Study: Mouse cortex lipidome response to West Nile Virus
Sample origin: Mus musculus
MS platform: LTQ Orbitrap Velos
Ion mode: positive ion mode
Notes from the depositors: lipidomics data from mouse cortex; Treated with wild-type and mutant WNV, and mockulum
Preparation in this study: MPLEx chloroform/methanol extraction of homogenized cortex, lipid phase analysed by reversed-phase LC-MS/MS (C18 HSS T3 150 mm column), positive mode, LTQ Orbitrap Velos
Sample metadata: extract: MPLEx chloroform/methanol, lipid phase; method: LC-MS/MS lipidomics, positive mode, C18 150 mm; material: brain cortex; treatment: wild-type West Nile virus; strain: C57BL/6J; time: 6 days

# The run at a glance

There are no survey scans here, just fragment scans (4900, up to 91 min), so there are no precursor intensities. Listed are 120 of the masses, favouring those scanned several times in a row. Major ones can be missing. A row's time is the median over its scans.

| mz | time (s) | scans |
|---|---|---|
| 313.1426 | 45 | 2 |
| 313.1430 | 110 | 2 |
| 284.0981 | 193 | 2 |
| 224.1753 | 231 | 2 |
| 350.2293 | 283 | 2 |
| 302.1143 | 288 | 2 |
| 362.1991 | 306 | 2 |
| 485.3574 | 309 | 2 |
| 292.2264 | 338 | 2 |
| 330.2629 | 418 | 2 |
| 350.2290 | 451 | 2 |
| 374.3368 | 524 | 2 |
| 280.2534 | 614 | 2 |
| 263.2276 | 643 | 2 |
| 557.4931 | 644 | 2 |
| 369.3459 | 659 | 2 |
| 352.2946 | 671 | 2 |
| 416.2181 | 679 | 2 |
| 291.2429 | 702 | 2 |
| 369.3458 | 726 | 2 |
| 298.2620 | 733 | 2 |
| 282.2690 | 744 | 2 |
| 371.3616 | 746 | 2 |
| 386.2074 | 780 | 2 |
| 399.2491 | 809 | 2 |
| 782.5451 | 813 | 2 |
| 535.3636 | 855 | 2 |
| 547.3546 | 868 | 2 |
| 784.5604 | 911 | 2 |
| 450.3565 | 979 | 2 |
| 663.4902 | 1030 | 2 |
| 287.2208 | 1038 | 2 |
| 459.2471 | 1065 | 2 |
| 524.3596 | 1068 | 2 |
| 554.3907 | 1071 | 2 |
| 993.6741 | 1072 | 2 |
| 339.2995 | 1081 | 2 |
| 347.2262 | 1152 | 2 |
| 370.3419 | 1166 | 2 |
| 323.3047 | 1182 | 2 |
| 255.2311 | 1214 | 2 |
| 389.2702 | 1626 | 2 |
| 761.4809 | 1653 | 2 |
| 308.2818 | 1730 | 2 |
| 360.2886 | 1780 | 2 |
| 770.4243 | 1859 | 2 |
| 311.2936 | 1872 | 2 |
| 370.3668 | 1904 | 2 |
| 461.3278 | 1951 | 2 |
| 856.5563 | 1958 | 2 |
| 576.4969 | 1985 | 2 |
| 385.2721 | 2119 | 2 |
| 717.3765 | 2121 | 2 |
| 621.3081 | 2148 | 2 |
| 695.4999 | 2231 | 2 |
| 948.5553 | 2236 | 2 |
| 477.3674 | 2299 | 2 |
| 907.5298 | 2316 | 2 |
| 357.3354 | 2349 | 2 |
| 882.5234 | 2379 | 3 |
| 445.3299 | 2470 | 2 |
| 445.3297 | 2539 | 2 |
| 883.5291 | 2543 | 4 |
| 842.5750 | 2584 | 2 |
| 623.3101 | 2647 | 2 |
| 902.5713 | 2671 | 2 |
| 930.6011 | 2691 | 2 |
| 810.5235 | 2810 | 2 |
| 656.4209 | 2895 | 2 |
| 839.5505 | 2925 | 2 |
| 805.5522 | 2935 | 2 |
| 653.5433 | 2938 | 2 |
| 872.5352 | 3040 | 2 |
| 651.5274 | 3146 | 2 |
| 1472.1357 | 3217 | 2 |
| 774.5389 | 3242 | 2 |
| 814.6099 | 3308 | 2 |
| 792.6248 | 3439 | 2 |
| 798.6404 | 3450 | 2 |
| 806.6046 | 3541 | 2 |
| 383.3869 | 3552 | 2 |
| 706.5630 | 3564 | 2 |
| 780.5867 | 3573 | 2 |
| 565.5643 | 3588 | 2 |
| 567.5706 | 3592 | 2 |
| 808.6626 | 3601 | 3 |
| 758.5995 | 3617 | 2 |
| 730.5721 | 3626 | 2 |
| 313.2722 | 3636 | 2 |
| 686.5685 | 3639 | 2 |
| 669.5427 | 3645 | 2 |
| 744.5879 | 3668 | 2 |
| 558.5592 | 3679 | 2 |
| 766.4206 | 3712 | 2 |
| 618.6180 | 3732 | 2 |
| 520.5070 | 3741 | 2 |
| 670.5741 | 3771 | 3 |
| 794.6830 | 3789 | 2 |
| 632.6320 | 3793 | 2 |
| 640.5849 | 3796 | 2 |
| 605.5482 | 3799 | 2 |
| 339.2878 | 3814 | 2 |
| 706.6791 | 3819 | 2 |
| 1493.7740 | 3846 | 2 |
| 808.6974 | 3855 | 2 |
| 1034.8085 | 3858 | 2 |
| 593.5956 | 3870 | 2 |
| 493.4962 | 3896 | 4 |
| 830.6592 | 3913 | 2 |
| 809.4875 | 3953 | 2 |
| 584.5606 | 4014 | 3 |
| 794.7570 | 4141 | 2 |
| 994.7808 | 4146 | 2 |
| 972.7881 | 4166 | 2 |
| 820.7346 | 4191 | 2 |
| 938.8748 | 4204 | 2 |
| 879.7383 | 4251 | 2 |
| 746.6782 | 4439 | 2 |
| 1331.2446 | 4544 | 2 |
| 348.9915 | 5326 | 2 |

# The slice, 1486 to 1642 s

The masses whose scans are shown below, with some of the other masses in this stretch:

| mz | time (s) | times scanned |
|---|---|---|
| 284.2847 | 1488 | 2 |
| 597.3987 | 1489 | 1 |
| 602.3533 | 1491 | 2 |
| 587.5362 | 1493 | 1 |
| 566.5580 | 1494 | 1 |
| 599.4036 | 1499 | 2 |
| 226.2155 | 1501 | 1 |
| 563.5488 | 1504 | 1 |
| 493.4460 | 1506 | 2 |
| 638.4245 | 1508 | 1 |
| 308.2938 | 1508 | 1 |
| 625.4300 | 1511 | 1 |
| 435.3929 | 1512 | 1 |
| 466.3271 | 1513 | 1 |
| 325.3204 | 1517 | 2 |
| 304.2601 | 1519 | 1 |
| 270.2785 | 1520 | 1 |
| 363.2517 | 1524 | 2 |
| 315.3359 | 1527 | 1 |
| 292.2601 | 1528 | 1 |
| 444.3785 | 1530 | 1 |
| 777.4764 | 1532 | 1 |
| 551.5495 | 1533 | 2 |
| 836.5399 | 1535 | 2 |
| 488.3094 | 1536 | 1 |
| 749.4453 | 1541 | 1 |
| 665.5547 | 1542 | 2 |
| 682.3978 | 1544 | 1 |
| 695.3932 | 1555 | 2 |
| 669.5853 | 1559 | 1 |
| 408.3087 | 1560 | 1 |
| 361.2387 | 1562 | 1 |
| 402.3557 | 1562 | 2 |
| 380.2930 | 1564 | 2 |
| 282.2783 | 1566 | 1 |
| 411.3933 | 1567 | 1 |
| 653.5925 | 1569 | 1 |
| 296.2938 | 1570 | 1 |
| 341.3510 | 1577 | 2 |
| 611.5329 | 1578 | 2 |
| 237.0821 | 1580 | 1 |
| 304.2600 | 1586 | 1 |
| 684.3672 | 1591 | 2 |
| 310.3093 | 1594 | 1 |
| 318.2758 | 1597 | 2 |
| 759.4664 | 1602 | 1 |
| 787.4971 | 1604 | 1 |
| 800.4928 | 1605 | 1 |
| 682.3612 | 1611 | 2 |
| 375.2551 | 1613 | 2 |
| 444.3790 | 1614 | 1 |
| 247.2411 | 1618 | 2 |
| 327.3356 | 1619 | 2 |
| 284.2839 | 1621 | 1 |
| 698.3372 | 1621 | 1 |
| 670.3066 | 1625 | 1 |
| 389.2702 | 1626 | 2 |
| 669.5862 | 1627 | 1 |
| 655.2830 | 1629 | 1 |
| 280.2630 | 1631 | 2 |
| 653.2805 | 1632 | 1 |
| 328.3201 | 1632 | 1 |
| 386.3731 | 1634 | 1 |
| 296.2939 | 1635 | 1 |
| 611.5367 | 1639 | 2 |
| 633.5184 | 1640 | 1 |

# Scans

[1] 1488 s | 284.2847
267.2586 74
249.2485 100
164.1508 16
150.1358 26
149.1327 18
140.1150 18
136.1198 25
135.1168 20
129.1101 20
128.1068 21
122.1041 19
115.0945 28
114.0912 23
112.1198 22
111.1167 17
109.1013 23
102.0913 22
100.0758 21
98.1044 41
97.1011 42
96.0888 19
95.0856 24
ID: Mass differences fit NH3 to 267.2586, H2O + NH3 to 249.2485. Formula: undetermined. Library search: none.

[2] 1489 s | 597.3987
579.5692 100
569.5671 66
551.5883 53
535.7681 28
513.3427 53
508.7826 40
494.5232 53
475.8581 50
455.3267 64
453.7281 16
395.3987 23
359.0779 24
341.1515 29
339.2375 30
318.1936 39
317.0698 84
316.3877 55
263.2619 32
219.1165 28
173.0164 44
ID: Composition C34H53N4O5+; not identified further. This ion alone may not settle the call.

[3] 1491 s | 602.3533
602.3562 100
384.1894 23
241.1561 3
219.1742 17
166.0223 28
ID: [M+Na]+ of C34H49N3O5, probably Cn1c(=O)n(Cc2cc(C(C)(C)C)c(O)c(C(C)(C)C)c2)c(=O)n(Cc2cc(C(C)(C)C)c(O)c(C(C)(C)C)c2)c1=O.
Fragment ions: 602.3562 = C34H49N3NaO5+ precursor | 384.1894 = C19H27N3NaO4+ | 241.1561 = C15H22NaO+ | 219.1742 = C15H23O+ | 166.0223 = C4H5N3NaO3+
Ranked candidates for C34H49N3O5 [M+Na]+: 77% Cn1c(=O)n(Cc2cc(C(C)(C)C)c(O)c(C(C)(C)C)c2)c(=O)n(Cc2cc(C(C)(C)C)c(O)c(C(C)(C)C)c2)c1=O | 23% something else

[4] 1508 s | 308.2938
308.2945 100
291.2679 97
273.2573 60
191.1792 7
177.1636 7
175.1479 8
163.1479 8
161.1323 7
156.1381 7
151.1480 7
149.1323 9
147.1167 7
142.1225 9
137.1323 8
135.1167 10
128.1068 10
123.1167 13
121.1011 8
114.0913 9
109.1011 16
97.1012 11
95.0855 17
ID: Composition C20H38NO+; not identified further.
Fragment ions: 308.2945 = C20H38NO+ precursor | 291.2679 = C20H35O+ (loss of NH3) | 273.2573 = C20H33+ (loss of H2O + NH3) | 191.1792 = C14H23+ | 177.1636 = C13H21+ | 163.1479 = C12H19+ | 161.1323 = C12H17+ | 156.1381 = C9H18NO+ | 151.1480 = C11H19+ | 149.1323 = C11H17+ | 147.1167 = C11H15+ | 142.1225 = C8H16NO+ | 137.1323 = C10H17+ | 135.1167 = C10H15+ | 128.1068 = C7H14NO+ | 123.1167 = C9H15+ | 121.1011 = C9H13+ | 114.0913 = C6H12NO+ | 109.1011 = C8H13+ | 97.1012 = C7H13+ | 95.0855 = C7H11+

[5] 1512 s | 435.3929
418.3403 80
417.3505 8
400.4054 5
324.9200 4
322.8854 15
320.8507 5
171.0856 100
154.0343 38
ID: Composition C27H51N2O2+; not identified further. This scan alone may not settle the call. Much of the strong signal is not assigned to this ion.

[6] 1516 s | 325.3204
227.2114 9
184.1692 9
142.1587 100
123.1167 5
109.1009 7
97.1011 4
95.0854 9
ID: Composition C20H41N2O+; not identified further.
Fragment ions: 227.2114 = C13H27N2O+ (loss of C7H14) | 184.1692 = C11H22NO+ | 142.1587 = C9H20N+ | 123.1167 = C9H15+ | 109.1009 = C8H13+ | 97.1011 = C7H13+ | 95.0854 = C7H11+

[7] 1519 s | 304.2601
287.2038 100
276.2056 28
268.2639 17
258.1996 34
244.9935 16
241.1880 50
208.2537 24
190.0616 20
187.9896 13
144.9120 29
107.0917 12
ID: Composition C18H35NNaO+; not identified further. This ion alone may not settle the call.

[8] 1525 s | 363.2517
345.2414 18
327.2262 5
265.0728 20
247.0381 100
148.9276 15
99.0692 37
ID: Composition C22H35O4+; not identified further. This scan alone may not settle the call. Much of the strong signal is not assigned to this ion.

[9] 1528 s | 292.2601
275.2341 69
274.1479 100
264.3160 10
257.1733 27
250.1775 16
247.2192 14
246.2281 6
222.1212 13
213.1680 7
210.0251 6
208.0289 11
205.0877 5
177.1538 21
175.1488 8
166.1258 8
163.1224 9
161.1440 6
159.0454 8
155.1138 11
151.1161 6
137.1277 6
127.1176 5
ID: Mass differences fit NH3 to 275.2341. Formula: undetermined. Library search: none.

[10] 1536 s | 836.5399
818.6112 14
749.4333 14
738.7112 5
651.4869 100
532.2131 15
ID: Composition C46H79NO10P+; not identified further. This scan alone may not settle the call.
Fragment ions: 651.4869 = C42H68O3P+

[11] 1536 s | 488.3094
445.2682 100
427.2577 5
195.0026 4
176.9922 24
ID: Probably LPE O-18:1, C23H48NO6P, as [M+Na]+.
Fragment ions: 445.2682 = C21H43NaO6P+ (loss of C2H5N) | 427.2577 = C21H41NaO5P+ (loss of C2H7NO) | 195.0026 = C3H9NaO6P+ | 176.9922 = C3H7NaO5P+

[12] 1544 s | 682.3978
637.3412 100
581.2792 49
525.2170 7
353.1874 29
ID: Mass differences fit C2H7N to 637.3412. Formula: undetermined. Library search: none.

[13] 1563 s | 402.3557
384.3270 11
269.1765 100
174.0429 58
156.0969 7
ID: Composition C23H48NO4+; not identified further. This scan alone may not settle the call. Much of the strong signal is not assigned to this ion.

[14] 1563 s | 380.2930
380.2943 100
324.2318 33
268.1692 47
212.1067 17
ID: C26H38NO+; most likely C26H37NO as [M+H]+. No structure assigned.
Fragment ions: 380.2943 = C26H38NO+ precursor | 324.2318 = C22H30NO+ (loss of C4H8) | 268.1692 = C18H22NO+ | 212.1067 = C14H14NO+
Ranked candidates for C26H37NO [M+H]+: 22% 2-phenyl-N-(2,4,6-tritert-butylphenyl)acetamide, CC(C)(C)c1cc(C(C)(C)C)c(NC(=O)Cc2ccccc2)c(C(C)(C)C)c1 | 4% Cc1ccc(C(=O)Nc2c(C(C)(C)C)cc(C(C)(C)C)cc2C(C)(C)C)cc1 (in silico) | 74% something else

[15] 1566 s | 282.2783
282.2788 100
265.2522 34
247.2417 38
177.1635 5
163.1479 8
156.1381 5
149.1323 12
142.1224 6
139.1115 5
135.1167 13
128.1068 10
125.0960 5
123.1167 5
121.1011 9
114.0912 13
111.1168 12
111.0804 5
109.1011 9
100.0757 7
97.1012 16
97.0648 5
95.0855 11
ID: A weak lead: FA 18:1 amide, C18H35NO, [M+H]+.
Fragment ions: 282.2788 = C18H36NO+ precursor | 265.2522 = C18H33O+ (loss of NH3) | 247.2417 = C18H31+ (loss of H2O + NH3) | 156.1381 = C9H18NO+ | 149.1323 = C11H17+ | 142.1224 = C8H16NO+ | 139.1115 = C9H15O+ | 135.1167 = C10H15+ | 128.1068 = C7H14NO+ | 125.0960 = C8H13O+ | 123.1167 = C9H15+ | 121.1011 = C9H13+ | 114.0912 = C6H12NO+ | 111.1168 = C8H15+ | 111.0804 = C7H11O+ | 109.1011 = C8H13+ | 100.0757 = C5H10NO+ | 97.1012 = C7H13+ | 97.0648 = C6H9O+ | 95.0855 = C7H11+

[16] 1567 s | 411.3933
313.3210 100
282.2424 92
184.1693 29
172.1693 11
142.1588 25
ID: C25H51N2O2+; most likely C25H50N2O2 as [M+H]+. No structure assigned.
Fragment ions: 313.3210 = C19H41N2O+ (loss of C6H10O) | 282.2424 = C17H32NO2+ | 184.1693 = C11H22NO+ | 172.1693 = C10H22NO+ | 142.1588 = C9H20N+

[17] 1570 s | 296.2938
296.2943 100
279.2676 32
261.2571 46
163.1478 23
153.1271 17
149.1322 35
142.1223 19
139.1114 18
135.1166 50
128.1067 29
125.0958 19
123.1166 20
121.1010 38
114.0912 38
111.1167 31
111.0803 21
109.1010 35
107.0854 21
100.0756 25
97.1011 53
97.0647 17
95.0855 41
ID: C19H38NO+; most likely C19H37NO as [M+H]+. No structure assigned. Class: Fatty Acyls.
Fragment ions: 296.2943 = C19H38NO+ precursor | 279.2676 = C19H35O+ (loss of NH3) | 261.2571 = C19H33+ (loss of H2O + NH3) | 153.1271 = C10H17O+ | 149.1322 = C11H17+ | 142.1223 = C8H16NO+ | 139.1114 = C9H15O+ | 135.1166 = C10H15+ | 128.1067 = C7H14NO+ | 125.0958 = C8H13O+ | 123.1166 = C9H15+ | 121.1010 = C9H13+ | 114.0912 = C6H12NO+ | 111.1167 = C8H15+ | 111.0803 = C7H11O+ | 109.1010 = C8H13+ | 107.0854 = C8H11+ | 100.0756 = C5H10NO+ | 97.1011 = C7H13+ | 97.0647 = C6H9O+ | 95.0855 = C7H11+

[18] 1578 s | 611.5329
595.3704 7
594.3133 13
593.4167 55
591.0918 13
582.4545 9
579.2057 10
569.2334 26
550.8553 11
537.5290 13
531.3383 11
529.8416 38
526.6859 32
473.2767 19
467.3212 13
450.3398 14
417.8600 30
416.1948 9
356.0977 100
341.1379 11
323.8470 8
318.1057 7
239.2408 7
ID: Likely siloxane background ion. This scan alone may not settle the call.

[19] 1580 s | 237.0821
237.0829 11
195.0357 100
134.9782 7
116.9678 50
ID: Likely inorganic or metal-containing ion.

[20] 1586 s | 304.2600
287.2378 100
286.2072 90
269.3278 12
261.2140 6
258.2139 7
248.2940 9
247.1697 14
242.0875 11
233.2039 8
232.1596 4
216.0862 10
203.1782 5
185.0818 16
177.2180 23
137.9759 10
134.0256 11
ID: Composition C18H35NNaO+; not identified further. This ion alone may not settle the call.

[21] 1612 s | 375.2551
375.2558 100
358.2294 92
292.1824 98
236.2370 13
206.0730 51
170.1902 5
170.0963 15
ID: Mass differences fit NH3 to 358.2294. Fragments with one fitting formula: 170.0963 C12H12N+. Tentative formulas, best first: C23H36ClN2+, score 0.13. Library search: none.

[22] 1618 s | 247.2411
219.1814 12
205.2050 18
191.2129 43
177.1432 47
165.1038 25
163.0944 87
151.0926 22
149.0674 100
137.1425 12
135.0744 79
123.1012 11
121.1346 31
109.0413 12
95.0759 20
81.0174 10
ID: Composition C18H31+; not identified further. This scan alone may not settle the call. Much of the strong signal is not assigned to this ion.

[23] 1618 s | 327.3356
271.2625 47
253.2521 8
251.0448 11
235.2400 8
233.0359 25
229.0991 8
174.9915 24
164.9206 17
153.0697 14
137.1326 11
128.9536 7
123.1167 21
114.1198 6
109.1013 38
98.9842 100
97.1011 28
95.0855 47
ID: Fragments with one fitting formula: 123.1167 C9H15+, 109.1013 C8H13+, 97.1011 C7H13+, 95.0855 C7H11+. Formula: undetermined. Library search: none.

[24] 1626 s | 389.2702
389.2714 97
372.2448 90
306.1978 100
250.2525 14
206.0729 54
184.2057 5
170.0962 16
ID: Mass differences fit NH3 to 372.2448. Fragments with one fitting formula: 170.0962 C12H12N+. Tentative formulas, best first: C24H38ClN2+, score 0.46. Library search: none.

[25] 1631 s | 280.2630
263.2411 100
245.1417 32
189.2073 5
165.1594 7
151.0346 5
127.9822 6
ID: Best ion formula, uncertain: C18H34NO+. Much of the strong signal is not assigned to this ion.

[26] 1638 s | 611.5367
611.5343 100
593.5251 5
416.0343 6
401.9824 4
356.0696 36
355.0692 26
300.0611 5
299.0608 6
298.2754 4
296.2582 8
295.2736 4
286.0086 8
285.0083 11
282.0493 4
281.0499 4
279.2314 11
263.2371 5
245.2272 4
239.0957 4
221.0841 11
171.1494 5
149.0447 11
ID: Fragments with one fitting formula: 171.1494 C9H19N2O+. Formula: undetermined. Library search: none.

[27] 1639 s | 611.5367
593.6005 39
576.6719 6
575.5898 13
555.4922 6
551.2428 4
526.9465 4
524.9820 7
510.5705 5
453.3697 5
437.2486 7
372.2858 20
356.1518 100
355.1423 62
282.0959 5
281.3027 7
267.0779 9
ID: Likely siloxane background ion. This scan alone may not settle the call.

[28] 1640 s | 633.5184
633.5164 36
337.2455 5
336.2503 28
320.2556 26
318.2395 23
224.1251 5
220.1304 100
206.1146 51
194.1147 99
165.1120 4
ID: Tentative formulas, best first: C36H74O6P+, score 0.25. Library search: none.

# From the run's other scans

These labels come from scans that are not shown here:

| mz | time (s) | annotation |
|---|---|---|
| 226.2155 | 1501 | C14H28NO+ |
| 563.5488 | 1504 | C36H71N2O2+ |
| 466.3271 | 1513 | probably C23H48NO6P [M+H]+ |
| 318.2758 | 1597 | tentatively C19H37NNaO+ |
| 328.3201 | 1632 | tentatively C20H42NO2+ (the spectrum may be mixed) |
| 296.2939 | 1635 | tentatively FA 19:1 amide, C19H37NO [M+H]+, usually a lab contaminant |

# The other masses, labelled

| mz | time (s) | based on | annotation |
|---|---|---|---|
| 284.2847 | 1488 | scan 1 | unlabelled |
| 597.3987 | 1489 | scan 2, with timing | probably [M+NH4]+ of the molecule that gives 602.3533 (C34H49N3O5), usually a lab contaminant |
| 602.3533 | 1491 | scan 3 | likely Cn1c(=O)n(Cc2cc(C(C)(C)C)c(O)c(C(C)(C)C)c2)c(=O)n(Cc2cc(C(C)(C)C)c(O)c(C(C)(C)C)c2)c1=O, C34H49N3O5 [M+Na]+, usually a lab contaminant |
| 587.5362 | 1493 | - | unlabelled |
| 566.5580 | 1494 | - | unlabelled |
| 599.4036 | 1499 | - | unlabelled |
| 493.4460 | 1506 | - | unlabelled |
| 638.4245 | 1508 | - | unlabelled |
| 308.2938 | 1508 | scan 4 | C20H38NO+ |
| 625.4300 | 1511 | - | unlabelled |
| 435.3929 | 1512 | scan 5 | probably C27H51N2O2+ (the spectrum may be mixed) |
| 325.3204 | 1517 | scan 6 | C20H41N2O+ |
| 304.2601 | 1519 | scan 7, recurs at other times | probably C18H35NNaO+ (perhaps background, or a peak's tail) |
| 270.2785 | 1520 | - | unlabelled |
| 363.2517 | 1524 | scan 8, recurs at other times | probably C22H35O4+ (the spectrum may be mixed) (perhaps background, or a peak's tail) |
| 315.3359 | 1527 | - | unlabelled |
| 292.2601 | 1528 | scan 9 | unlabelled |
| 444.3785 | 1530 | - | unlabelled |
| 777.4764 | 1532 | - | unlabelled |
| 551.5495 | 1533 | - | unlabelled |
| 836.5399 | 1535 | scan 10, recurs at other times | probably C46H79NO10P+ (perhaps background, or a peak's tail) |
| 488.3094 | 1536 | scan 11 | likely LPE O-18:1, C23H48NO6P [M+Na]+ |
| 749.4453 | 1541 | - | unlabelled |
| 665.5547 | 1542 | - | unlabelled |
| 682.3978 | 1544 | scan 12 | unlabelled |
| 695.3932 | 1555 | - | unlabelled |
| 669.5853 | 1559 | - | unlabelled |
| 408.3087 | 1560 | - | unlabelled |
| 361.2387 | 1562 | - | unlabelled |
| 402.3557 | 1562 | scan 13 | probably C23H48NO4+ (the spectrum may be mixed) |
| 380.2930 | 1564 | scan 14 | probably C26H37NO [M+H]+ |
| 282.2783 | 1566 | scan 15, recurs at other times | tentatively FA 18:1 amide, C18H35NO [M+H]+, usually a lab contaminant (perhaps background, or a peak's tail) |
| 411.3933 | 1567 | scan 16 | probably C25H50N2O2 [M+H]+ |
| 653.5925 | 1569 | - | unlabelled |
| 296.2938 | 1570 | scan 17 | probably C19H37NO [M+H]+ |
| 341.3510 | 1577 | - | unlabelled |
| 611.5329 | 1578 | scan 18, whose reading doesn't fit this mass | unlabelled |
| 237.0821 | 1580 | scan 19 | probably an inorganic or metal-containing ion |
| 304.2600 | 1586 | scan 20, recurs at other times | probably C18H35NNaO+ (perhaps background, or a peak's tail) |
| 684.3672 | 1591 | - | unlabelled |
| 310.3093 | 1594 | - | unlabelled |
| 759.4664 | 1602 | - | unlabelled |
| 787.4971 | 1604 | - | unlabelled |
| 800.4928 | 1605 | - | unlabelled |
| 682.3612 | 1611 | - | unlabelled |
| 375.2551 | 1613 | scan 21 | unlabelled |
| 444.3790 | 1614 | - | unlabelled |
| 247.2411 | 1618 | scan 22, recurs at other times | probably C18H31+ (the spectrum may be mixed) (perhaps background, or a peak's tail) |
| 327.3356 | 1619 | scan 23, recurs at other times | unlabelled (perhaps background, or a peak's tail) |
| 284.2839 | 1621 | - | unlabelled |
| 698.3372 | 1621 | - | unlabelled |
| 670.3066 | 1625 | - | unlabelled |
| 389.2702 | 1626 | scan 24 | unlabelled |
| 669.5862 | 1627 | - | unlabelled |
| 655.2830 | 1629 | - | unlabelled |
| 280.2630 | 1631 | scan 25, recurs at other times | tentatively C18H34NO+ (the spectrum may be mixed) (perhaps background, or a peak's tail) |
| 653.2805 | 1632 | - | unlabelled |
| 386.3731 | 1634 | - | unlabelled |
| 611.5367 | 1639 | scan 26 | unlabelled |
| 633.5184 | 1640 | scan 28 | unlabelled |

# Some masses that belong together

- At 1491 s, 2 masses probably come from one molecule, likely Cn1c(=O)n(Cc2cc(C(C)(C)C)c(O)c(C(C)(C)C)c2)c(=O)n(Cc2cc(C(C)(C)C)c(O)c(C(C)(C)C)c2)c1=O (C34H49N3O5), usually a lab contaminant: 602.3533 [M+Na]+ and 597.3987 [M+NH4]+.